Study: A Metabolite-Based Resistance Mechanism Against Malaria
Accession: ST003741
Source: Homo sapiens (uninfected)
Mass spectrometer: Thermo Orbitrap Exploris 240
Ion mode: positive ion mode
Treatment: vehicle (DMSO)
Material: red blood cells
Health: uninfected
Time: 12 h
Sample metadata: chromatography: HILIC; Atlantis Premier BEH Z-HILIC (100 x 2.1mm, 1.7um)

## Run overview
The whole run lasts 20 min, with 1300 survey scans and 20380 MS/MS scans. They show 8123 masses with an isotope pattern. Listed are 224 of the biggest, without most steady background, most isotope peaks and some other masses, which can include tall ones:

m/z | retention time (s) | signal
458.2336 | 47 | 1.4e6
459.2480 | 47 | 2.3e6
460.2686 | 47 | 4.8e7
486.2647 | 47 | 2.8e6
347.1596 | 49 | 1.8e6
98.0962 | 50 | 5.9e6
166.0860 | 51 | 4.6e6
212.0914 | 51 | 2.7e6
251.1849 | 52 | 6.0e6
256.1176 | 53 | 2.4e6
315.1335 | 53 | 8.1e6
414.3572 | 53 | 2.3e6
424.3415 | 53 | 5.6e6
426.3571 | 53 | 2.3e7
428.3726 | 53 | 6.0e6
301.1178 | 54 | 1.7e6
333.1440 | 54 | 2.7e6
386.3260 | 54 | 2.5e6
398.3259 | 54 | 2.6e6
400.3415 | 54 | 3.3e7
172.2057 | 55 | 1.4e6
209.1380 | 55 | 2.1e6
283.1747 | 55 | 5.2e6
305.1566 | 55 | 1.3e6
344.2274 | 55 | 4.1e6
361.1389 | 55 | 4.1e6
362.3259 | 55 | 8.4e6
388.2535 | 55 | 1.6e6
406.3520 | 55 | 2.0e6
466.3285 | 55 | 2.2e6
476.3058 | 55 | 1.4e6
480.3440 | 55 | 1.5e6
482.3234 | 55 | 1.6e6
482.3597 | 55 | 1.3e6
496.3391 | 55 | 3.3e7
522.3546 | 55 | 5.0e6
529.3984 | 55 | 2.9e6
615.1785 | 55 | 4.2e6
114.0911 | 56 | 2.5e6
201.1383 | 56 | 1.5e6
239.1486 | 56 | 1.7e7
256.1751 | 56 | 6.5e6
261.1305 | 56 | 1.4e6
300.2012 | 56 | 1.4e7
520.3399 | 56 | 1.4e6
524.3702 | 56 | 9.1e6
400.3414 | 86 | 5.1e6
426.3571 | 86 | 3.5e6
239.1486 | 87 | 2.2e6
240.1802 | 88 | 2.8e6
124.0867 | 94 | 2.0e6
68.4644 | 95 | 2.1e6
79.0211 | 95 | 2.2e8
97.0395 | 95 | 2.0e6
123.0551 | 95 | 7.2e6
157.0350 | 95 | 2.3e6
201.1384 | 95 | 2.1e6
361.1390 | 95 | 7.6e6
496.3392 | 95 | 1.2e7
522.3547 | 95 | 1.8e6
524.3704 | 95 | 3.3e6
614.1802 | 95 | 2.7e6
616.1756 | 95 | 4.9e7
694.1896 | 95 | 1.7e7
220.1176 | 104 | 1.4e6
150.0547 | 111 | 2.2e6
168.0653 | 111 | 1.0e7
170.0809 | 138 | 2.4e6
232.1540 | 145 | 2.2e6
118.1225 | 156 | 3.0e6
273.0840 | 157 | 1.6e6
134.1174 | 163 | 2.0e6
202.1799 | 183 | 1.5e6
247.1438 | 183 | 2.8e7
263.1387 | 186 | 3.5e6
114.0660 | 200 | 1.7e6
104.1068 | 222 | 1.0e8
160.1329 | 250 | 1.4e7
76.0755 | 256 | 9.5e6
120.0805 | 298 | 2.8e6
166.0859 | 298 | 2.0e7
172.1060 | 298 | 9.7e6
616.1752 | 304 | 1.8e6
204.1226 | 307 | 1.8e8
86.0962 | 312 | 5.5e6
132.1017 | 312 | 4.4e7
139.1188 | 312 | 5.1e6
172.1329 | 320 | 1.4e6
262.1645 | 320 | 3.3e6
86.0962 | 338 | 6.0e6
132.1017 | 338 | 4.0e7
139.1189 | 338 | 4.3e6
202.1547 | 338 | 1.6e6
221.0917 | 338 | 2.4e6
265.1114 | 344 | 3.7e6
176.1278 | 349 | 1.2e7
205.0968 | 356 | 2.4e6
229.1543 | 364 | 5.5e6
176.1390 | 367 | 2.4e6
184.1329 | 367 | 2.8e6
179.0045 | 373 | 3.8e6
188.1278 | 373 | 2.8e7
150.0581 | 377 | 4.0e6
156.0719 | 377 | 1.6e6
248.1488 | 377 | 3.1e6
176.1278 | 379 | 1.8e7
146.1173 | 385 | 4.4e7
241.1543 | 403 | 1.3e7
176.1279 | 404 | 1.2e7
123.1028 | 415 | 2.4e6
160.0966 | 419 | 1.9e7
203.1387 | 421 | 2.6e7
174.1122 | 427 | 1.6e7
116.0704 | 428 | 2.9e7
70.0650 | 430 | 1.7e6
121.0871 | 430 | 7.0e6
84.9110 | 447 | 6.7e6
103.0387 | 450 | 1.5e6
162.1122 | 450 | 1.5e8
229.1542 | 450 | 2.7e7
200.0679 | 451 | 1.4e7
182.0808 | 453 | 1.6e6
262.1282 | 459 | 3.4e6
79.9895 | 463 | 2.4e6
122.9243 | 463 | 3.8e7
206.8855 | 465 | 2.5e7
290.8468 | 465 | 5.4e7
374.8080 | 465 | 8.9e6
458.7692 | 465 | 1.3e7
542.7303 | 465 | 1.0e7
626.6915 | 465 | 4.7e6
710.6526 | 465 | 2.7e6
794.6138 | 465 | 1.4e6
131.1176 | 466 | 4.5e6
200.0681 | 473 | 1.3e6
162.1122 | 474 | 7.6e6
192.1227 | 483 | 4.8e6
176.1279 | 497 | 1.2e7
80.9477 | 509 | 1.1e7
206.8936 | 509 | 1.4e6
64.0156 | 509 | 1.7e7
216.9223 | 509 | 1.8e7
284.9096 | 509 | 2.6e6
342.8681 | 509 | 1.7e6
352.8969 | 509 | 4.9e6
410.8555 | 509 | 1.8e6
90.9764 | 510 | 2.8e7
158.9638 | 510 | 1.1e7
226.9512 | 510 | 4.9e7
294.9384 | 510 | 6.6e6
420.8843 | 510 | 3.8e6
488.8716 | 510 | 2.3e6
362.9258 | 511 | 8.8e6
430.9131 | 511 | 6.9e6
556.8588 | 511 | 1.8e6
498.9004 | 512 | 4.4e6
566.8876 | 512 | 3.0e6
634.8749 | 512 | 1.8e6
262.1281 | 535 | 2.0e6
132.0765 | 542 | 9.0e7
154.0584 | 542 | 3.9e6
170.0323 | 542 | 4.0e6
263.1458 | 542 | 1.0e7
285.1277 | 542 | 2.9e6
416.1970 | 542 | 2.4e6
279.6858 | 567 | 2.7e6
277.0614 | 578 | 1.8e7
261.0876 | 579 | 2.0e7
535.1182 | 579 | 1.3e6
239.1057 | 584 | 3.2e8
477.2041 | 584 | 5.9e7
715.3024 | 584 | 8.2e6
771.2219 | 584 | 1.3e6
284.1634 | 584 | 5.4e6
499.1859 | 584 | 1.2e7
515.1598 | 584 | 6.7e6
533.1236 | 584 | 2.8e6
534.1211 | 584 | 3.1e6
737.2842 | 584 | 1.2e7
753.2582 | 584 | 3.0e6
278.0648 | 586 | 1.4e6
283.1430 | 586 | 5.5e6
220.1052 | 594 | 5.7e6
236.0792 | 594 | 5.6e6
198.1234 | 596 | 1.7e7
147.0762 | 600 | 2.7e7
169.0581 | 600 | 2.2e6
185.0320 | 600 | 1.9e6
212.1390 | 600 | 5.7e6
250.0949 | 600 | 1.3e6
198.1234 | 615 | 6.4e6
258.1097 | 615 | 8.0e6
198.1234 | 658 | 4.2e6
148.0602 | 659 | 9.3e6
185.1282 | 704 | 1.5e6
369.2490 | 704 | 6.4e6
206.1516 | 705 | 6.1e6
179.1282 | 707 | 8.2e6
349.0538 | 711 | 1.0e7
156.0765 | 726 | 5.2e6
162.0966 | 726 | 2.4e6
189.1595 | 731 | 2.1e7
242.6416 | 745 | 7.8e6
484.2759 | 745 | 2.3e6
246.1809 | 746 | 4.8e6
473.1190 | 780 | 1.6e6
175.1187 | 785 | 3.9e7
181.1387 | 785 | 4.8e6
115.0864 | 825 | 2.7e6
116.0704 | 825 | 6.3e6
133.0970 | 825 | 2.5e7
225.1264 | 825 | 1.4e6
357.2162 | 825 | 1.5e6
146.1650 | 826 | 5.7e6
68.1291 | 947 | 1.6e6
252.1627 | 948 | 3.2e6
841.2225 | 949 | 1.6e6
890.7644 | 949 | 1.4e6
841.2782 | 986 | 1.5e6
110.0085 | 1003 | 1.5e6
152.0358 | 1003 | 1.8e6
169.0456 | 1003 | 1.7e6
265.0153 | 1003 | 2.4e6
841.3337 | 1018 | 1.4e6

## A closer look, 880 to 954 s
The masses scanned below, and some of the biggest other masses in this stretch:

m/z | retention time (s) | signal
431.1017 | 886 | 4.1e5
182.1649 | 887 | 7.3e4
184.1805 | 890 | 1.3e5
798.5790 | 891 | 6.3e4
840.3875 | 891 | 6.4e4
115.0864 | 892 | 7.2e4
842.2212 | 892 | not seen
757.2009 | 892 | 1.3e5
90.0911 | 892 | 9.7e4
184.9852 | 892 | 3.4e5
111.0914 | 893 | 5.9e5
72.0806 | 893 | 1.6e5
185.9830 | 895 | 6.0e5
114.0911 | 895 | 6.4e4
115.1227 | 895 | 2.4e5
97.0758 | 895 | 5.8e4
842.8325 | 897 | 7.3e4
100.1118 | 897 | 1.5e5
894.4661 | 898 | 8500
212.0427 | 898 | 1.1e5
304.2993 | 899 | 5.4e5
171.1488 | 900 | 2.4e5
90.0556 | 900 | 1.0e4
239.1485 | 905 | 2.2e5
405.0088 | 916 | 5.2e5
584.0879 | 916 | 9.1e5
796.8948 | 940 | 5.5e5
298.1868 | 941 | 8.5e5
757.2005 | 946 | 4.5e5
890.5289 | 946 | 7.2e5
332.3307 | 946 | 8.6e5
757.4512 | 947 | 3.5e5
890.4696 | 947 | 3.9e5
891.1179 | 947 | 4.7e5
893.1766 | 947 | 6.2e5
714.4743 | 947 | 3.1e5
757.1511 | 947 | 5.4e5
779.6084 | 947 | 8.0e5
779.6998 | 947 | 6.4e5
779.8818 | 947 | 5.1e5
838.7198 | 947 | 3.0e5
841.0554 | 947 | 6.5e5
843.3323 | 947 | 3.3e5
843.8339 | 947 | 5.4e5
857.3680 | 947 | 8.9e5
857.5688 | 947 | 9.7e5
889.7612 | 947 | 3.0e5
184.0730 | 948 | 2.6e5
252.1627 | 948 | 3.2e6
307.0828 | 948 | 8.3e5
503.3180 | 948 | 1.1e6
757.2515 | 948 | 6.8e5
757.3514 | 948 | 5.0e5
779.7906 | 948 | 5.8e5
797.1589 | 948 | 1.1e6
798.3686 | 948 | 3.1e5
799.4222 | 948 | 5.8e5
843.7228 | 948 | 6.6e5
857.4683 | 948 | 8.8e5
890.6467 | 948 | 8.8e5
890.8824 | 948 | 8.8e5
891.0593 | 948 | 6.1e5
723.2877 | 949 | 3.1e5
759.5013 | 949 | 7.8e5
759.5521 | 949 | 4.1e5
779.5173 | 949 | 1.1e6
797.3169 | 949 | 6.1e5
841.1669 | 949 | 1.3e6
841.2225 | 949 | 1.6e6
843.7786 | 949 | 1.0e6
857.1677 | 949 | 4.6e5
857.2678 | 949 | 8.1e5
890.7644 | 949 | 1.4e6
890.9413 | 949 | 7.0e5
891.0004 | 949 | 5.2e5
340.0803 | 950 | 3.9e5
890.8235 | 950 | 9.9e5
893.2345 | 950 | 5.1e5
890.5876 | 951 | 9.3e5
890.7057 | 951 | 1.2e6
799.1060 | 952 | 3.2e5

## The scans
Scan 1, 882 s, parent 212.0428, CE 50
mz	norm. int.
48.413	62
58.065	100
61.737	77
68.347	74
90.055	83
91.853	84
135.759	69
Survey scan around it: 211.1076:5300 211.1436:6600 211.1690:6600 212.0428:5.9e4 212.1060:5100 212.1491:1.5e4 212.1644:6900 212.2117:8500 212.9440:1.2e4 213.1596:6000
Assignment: Best ion formula, uncertain: C4H11N3O5P+. A better scan would help confirm this. Much of the strong signal is not assigned to this ion.

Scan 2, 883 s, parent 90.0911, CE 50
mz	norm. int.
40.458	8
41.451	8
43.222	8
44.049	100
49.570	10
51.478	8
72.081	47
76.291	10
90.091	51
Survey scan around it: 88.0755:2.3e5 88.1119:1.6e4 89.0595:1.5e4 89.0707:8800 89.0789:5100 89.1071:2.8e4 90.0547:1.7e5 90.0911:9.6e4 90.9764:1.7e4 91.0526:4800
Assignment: C4H12NO+; most likely C4H11NO as [M+H]+. No structure assigned. Estimated probability 0.99. Likely class: Organonitrogen compounds. The spectrum may be mixed.
Chance of each structure for C4H11NO [M+H]+: 2-(ethylamino)ethanol, CCNCCO (27%); Dimethylethanolamine, CN(C)CCO (25%); 3-(methylamino)propan-1-ol, CNCCCO (5%); not listed (43%)
Peaks: 44.049: C2H6N+ (C2H6O lost); 72.081: C4H10N+ (H2O lost); 90.091: C4H12NO+ precursor

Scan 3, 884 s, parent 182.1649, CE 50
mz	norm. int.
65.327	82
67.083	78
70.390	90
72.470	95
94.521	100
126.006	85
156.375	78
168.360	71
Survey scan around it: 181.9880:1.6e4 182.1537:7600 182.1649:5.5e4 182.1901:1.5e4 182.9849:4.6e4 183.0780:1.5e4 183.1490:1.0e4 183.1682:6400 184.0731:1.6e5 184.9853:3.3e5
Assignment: Best ion formula, uncertain: C10H20N3+. A better scan would help confirm this. Much of the strong signal is not assigned to this ion.

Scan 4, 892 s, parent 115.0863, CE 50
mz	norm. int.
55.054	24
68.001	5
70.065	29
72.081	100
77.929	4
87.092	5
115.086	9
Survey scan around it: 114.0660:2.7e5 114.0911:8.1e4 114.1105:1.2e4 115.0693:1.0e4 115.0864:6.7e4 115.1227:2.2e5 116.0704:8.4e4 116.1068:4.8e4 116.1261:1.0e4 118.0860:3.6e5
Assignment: C5H11N2O+; most likely C5H10N2O as [M+H]+. No structure assigned. Estimated probability 0.90. The spectrum may be mixed.
Peaks: 55.054: C4H7+ (CH4N2O lost); 70.065: C4H8N+ (CH3NO lost); 72.081: C4H10N+ (HNCO lost); 87.092: C4H11N2+ (CO lost); 115.086: C5H11N2O+ precursor

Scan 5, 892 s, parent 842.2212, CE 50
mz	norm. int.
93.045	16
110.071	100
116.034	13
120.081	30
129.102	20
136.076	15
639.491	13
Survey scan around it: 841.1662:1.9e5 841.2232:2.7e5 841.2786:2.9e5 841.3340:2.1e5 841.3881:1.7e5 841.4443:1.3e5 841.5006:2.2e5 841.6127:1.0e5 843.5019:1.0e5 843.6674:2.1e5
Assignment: Formula: undetermined. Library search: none.

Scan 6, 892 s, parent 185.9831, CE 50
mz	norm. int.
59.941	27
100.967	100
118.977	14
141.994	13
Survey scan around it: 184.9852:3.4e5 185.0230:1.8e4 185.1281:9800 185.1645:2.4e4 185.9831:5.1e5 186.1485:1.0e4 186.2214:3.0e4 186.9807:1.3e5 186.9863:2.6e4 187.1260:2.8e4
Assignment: Likely inorganic or metal-containing ion. Estimated probability 0.80.

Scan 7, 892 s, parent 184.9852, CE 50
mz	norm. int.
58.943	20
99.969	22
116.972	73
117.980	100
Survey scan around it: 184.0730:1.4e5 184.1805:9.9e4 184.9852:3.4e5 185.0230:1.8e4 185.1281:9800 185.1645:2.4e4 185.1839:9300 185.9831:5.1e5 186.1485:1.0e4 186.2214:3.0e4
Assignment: Likely inorganic or metal-containing ion. Estimated probability 0.65.

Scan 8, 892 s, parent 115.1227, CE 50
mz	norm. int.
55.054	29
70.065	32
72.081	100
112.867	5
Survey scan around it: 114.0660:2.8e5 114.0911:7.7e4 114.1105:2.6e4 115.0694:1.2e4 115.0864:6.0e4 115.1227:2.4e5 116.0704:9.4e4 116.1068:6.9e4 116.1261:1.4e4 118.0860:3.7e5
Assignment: C6H15N2+; most likely C6H14N2 as [M+H]+. No structure assigned. Estimated probability 0.74.
Chance of each structure for C6H14N2 [M+H]+: 2,4,5-trimethylimidazolidine, CC1NC(C)C(C)N1 (5%); 2-methyl-1,3-diazepane, CC1NCCCCN1 (4%); N'-ethenylbutane-1,4-diamine, C=CNCCCCN (4%); 2-(aziridin-1-yl)-2-methylpropan-1-amine, CC(C)(CN)N1CC1 (3%); not listed (84%)
Peaks: 55.054: C4H7+ (C2H8N2 lost); 70.065: C4H8N+ (C2H7N lost); 72.081: C4H10N+ (C2H5N lost)

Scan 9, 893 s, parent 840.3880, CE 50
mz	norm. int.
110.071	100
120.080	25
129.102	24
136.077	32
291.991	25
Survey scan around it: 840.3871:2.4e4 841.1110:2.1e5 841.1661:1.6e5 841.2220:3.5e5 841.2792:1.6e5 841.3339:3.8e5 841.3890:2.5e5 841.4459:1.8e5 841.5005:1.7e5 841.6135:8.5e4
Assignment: Formula: undetermined. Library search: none. The spectrum may be mixed.

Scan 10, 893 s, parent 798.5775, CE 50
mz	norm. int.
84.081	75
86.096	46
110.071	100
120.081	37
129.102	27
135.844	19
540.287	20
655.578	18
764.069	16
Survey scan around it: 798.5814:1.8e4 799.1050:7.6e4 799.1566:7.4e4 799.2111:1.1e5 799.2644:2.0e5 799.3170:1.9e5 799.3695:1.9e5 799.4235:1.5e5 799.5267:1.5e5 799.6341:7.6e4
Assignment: Formula: undetermined. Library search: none. The spectrum may be mixed.

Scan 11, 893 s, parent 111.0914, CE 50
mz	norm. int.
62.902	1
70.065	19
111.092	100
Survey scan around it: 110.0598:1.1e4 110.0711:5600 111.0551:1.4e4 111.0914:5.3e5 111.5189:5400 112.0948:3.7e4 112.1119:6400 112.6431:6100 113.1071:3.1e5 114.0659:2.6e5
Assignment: The ion is C6H11N2+. A better scan would help confirm this. Estimated probability 0.98.
Peaks: 70.065: C4H8N+ (C2H3N lost); 111.092: C6H11N2+ precursor

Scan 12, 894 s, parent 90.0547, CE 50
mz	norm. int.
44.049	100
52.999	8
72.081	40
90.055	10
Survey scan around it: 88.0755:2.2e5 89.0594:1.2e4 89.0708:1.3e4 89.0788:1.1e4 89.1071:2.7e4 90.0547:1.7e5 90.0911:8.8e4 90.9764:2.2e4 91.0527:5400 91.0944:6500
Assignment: The ion is C3H8NO2+. Possibly formed in the source. Estimated probability 0.99.
Peaks: 44.049: C2H6N+ (CH2O2 lost); 90.055: C3H8NO2+ precursor

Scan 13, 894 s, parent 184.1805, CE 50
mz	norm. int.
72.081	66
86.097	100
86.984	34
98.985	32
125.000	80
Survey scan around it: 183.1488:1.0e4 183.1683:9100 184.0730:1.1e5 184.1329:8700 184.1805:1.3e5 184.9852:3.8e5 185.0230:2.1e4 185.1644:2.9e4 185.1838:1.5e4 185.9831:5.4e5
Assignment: C10H22N3+; most likely C10H21N3 as [M+H]+. No structure assigned. Estimated probability 0.90.
Peaks: 72.081: C4H10N+ (C6H12N2 lost); 86.097: C5H12N+ (C5H10N2 lost)

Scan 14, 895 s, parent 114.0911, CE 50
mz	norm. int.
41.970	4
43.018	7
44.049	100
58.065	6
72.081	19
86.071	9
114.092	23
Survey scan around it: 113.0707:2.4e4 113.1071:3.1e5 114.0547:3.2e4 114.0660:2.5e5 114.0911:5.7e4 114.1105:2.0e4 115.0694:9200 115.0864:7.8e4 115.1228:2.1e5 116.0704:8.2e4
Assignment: The ion is C6H12NO+. Estimated probability 0.97.
Peaks: 43.018: C2H3O+ (C4H9N lost); 44.049: C2H6N+ (C4H6O lost); 58.065: C3H8N+ (C3H4O lost); 72.081: C4H10N+ (C2H2O lost); 114.092: C6H12NO+ precursor

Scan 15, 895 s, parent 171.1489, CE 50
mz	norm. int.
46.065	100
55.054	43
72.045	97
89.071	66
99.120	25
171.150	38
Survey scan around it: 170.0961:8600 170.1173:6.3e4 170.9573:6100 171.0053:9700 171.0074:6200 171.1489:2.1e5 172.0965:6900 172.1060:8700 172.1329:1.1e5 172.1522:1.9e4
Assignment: C9H19N2O+; most likely C9H18N2O as [M+H]+. No structure assigned. Estimated probability 0.99. Likely class: Organic carbonic acids and derivatives.
Chance of each structure for C9H18N2O [M+H]+: 3-Cyclohexyl-1,1-dimethylurea, CN(C)C(=O)NC1CCCCC1 (31%); not listed (69%)
Peaks: 46.065: C2H8N+ (C7H11NO lost); 55.054: C4H7+ (C5H12N2O lost); 72.045: C3H6NO+ (C6H13N lost); 89.071: C3H9N2O+ (C6H10 lost); 171.150: C9H19N2O+ precursor

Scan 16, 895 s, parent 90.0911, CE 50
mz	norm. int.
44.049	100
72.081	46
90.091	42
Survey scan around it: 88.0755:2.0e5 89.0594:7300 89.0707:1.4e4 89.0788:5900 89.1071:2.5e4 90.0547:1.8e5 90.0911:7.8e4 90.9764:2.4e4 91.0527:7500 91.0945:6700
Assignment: C4H12NO+; most likely C4H11NO as [M+H]+. No structure assigned. Estimated probability 0.99. Likely class: Organonitrogen compounds.
Chance of each structure for C4H11NO [M+H]+: 2-(ethylamino)ethanol, CCNCCO (27%); Dimethylethanolamine, CN(C)CCO (25%); 3-(methylamino)propan-1-ol, CNCCCO (5%); not listed (43%)
Peaks: 44.049: C2H6N+ (C2H6O lost); 72.081: C4H10N+ (H2O lost); 90.091: C4H12NO+ precursor

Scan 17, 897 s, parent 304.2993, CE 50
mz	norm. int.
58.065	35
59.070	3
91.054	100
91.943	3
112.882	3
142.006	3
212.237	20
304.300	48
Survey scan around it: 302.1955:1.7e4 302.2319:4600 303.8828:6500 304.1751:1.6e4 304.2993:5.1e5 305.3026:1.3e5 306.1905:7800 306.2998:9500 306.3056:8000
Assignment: [M]+ of C21H38N: Benzododecinium, CCCCCCCCCCCC[N+](C)(C)Cc1ccccc1, or an isomer much like it. Estimated probability 0.97. Likely class: Benzene and substituted derivatives.
Peaks: 58.065: C3H8N+; 91.054: C7H7+; 212.237: C14H30N+ (C7H8 lost); 304.300: C21H38N+ precursor

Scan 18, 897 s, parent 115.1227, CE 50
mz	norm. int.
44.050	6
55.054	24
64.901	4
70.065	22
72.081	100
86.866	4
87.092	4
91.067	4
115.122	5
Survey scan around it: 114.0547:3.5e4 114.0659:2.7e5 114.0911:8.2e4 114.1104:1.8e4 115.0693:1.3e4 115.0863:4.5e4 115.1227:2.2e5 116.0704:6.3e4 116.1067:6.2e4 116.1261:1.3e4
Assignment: C6H15N2+; most likely C6H14N2 as [M+H]+. No structure assigned. Estimated probability 0.74.
Chance of each structure for C6H14N2 [M+H]+: 2,4,5-trimethylimidazolidine, CC1NC(C)C(C)N1 (5%); 2-methyl-1,3-diazepane, CC1NCCCCN1 (4%); N'-ethenylbutane-1,4-diamine, C=CNCCCCN (4%); 2-(aziridin-1-yl)-2-methylpropan-1-amine, CC(C)(CN)N1CC1 (3%); not listed (84%)
Peaks: 44.050: C2H6N+ (C4H9N lost); 55.054: C4H7+ (C2H8N2 lost); 70.065: C4H8N+ (C2H7N lost); 72.081: C4H10N+ (C2H5N lost); 87.092: C4H11N2+ (C2H4 lost); 115.122: C6H15N2+ precursor

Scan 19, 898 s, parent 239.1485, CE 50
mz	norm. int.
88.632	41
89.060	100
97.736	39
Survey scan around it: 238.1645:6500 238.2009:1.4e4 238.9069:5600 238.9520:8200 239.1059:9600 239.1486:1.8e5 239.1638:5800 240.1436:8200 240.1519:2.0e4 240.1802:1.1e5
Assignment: C10H23O6+; most likely C10H22O6 as [M+H]+. No structure assigned. A better scan would help confirm this. Estimated probability 0.74.
Chance of each structure for C10H22O6 [M+H]+: pentaethylene glycol, OCCOCCOCCOCCOCCO (41%); not listed (59%)
Peaks: 89.060: C4H9O2+ (C6H14O4 lost)

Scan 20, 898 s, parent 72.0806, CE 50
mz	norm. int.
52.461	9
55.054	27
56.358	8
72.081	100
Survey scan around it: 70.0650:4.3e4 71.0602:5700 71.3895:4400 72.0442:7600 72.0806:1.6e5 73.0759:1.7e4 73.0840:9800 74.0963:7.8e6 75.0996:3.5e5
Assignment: The ion is C4H10N+. A better scan would help confirm this. Estimated probability 0.98.
Peaks: 55.054: C4H7+ (NH3 lost); 72.081: C4H10N+ precursor

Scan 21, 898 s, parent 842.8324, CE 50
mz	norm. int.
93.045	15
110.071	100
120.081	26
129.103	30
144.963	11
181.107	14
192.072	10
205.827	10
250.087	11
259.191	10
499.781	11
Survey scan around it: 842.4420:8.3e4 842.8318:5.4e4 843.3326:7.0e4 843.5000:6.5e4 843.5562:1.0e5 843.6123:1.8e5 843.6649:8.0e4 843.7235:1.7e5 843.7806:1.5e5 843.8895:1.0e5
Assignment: Formula: undetermined. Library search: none. The spectrum may be mixed.

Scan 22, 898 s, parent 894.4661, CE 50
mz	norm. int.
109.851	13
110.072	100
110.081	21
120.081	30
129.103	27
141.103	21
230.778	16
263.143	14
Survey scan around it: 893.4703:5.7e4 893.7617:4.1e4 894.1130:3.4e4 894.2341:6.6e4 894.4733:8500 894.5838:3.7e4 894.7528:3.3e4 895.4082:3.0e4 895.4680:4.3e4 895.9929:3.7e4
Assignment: Formula: undetermined. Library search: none. The spectrum may be mixed.

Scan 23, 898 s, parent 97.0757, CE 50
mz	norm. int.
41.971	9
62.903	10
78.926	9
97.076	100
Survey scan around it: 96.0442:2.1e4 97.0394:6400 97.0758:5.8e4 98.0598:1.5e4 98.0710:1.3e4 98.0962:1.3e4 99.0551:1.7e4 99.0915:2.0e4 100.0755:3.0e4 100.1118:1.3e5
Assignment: The ion is C5H9N2+. A better scan would help confirm this.

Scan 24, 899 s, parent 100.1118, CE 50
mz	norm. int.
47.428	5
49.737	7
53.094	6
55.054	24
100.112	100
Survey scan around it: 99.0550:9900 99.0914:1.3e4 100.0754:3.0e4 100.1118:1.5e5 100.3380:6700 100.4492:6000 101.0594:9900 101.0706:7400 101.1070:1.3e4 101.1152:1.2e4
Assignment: The ion is C6H14N+. A better scan would help confirm this. Estimated probability 0.98.
Peaks: 55.054: C4H7+ (C2H7N lost); 100.112: C6H14N+ precursor

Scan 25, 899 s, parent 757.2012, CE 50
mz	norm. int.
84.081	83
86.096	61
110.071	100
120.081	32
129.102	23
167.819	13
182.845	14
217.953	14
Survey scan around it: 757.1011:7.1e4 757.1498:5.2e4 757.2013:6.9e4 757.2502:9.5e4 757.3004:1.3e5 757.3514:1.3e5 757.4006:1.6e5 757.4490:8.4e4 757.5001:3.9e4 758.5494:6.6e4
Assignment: Formula: undetermined. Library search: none. The spectrum may be mixed.

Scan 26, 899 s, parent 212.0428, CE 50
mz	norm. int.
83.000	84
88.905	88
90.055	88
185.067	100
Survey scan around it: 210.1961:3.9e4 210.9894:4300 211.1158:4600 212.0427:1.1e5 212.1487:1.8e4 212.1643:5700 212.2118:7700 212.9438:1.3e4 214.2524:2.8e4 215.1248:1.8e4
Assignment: The ion is C4H11N3O5P+. A better scan would help confirm this.

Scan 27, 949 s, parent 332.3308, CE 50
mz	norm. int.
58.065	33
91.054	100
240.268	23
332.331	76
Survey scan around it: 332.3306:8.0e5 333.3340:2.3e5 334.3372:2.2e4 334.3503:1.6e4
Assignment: [M]+ of C23H42N: Benzyl-dimethyl-tetradecylammonium, CCCCCCCCCCCCCC[N+](C)(C)Cc1ccccc1, or an isomer much like it. Estimated probability 0.96.
Peaks: 58.065: C3H8N+; 91.054: C7H7+; 240.268: C16H34N+ (C7H8 lost); 332.331: C23H42N+ precursor

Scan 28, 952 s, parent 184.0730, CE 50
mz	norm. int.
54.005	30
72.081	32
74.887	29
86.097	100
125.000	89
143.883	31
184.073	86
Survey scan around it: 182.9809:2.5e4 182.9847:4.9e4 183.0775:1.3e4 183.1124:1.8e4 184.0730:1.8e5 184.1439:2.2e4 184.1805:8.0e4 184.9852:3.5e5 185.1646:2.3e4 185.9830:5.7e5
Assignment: The ion is C5H15NO4P+. Estimated probability 1.00. Likely class: Organic phosphoric acids and derivatives.
Peaks: 72.081: C4H10N+ (CH5O4P lost); 86.097: C5H12N+ (H3PO4 lost); 125.000: C2H6O4P+ (C3H9N lost); 184.073: C5H15NO4P+ precursor

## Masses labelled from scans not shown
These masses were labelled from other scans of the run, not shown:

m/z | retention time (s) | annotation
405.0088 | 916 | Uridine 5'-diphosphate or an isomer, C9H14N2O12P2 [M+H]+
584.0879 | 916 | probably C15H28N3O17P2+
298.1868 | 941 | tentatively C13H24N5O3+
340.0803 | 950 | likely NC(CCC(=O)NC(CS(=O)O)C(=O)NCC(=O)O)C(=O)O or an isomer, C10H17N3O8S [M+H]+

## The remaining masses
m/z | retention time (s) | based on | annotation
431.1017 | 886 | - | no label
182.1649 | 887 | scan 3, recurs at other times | tentatively C10H20N3+ (the spectrum may be mixed) (perhaps background, or a peak's tail)
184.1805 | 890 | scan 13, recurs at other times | probably C10H21N3 [M+H]+ (perhaps background, or a peak's tail)
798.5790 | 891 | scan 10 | no label
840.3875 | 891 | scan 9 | no label
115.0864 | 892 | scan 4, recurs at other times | probably C5H10N2O [M+H]+ (the spectrum may be mixed) (perhaps background, or a peak's tail)
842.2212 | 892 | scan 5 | no label
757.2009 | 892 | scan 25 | no label
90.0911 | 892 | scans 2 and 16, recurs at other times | probably C4H11NO [M+H]+ (the spectrum may be mixed) (perhaps background, or a peak's tail)
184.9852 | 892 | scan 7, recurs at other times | probably an inorganic or metal-containing ion (perhaps background, or a peak's tail)
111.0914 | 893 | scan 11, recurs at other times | probably C6H11N2+ (perhaps background, or a peak's tail)
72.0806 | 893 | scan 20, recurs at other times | probably C4H10N+ (perhaps background, or a peak's tail)
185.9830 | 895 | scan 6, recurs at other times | probably an inorganic or metal-containing ion (perhaps background, or a peak's tail)
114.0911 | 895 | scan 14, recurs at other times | C6H12NO+ (perhaps background, or a peak's tail)
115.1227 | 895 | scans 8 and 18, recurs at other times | probably C6H14N2 [M+H]+ (perhaps background, or a peak's tail)
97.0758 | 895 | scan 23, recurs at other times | probably C5H9N2+ (perhaps background, or a peak's tail)
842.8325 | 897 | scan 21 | no label
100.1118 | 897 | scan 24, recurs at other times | probably C6H14N+ (perhaps background, or a peak's tail)
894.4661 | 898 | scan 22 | no label
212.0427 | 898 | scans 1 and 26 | tentatively C4H11N3O5P+ (the spectrum may be mixed)
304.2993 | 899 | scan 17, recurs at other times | Benzododecinium or an isomer, C21H38N [M]+, usually a lab contaminant (perhaps background, or a peak's tail)
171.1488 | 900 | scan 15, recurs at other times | probably C9H18N2O [M+H]+ (perhaps background, or a peak's tail)
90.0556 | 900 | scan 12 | C3H8NO2+
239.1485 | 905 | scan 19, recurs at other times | probably C10H22O6 [M+H]+ (perhaps background, or a peak's tail)
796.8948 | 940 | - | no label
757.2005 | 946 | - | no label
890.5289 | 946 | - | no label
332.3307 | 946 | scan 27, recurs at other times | Benzyl-dimethyl-tetradecylammonium or an isomer, C23H42N [M]+, usually a lab contaminant (perhaps background, or a peak's tail)
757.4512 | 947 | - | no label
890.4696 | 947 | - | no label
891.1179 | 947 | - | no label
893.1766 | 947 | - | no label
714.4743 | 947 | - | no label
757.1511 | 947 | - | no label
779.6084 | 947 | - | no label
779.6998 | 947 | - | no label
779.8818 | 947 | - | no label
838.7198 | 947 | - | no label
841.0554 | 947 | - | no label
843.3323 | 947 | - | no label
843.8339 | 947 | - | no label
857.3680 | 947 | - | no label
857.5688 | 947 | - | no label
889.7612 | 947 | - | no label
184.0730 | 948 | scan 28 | C5H15NO4P+
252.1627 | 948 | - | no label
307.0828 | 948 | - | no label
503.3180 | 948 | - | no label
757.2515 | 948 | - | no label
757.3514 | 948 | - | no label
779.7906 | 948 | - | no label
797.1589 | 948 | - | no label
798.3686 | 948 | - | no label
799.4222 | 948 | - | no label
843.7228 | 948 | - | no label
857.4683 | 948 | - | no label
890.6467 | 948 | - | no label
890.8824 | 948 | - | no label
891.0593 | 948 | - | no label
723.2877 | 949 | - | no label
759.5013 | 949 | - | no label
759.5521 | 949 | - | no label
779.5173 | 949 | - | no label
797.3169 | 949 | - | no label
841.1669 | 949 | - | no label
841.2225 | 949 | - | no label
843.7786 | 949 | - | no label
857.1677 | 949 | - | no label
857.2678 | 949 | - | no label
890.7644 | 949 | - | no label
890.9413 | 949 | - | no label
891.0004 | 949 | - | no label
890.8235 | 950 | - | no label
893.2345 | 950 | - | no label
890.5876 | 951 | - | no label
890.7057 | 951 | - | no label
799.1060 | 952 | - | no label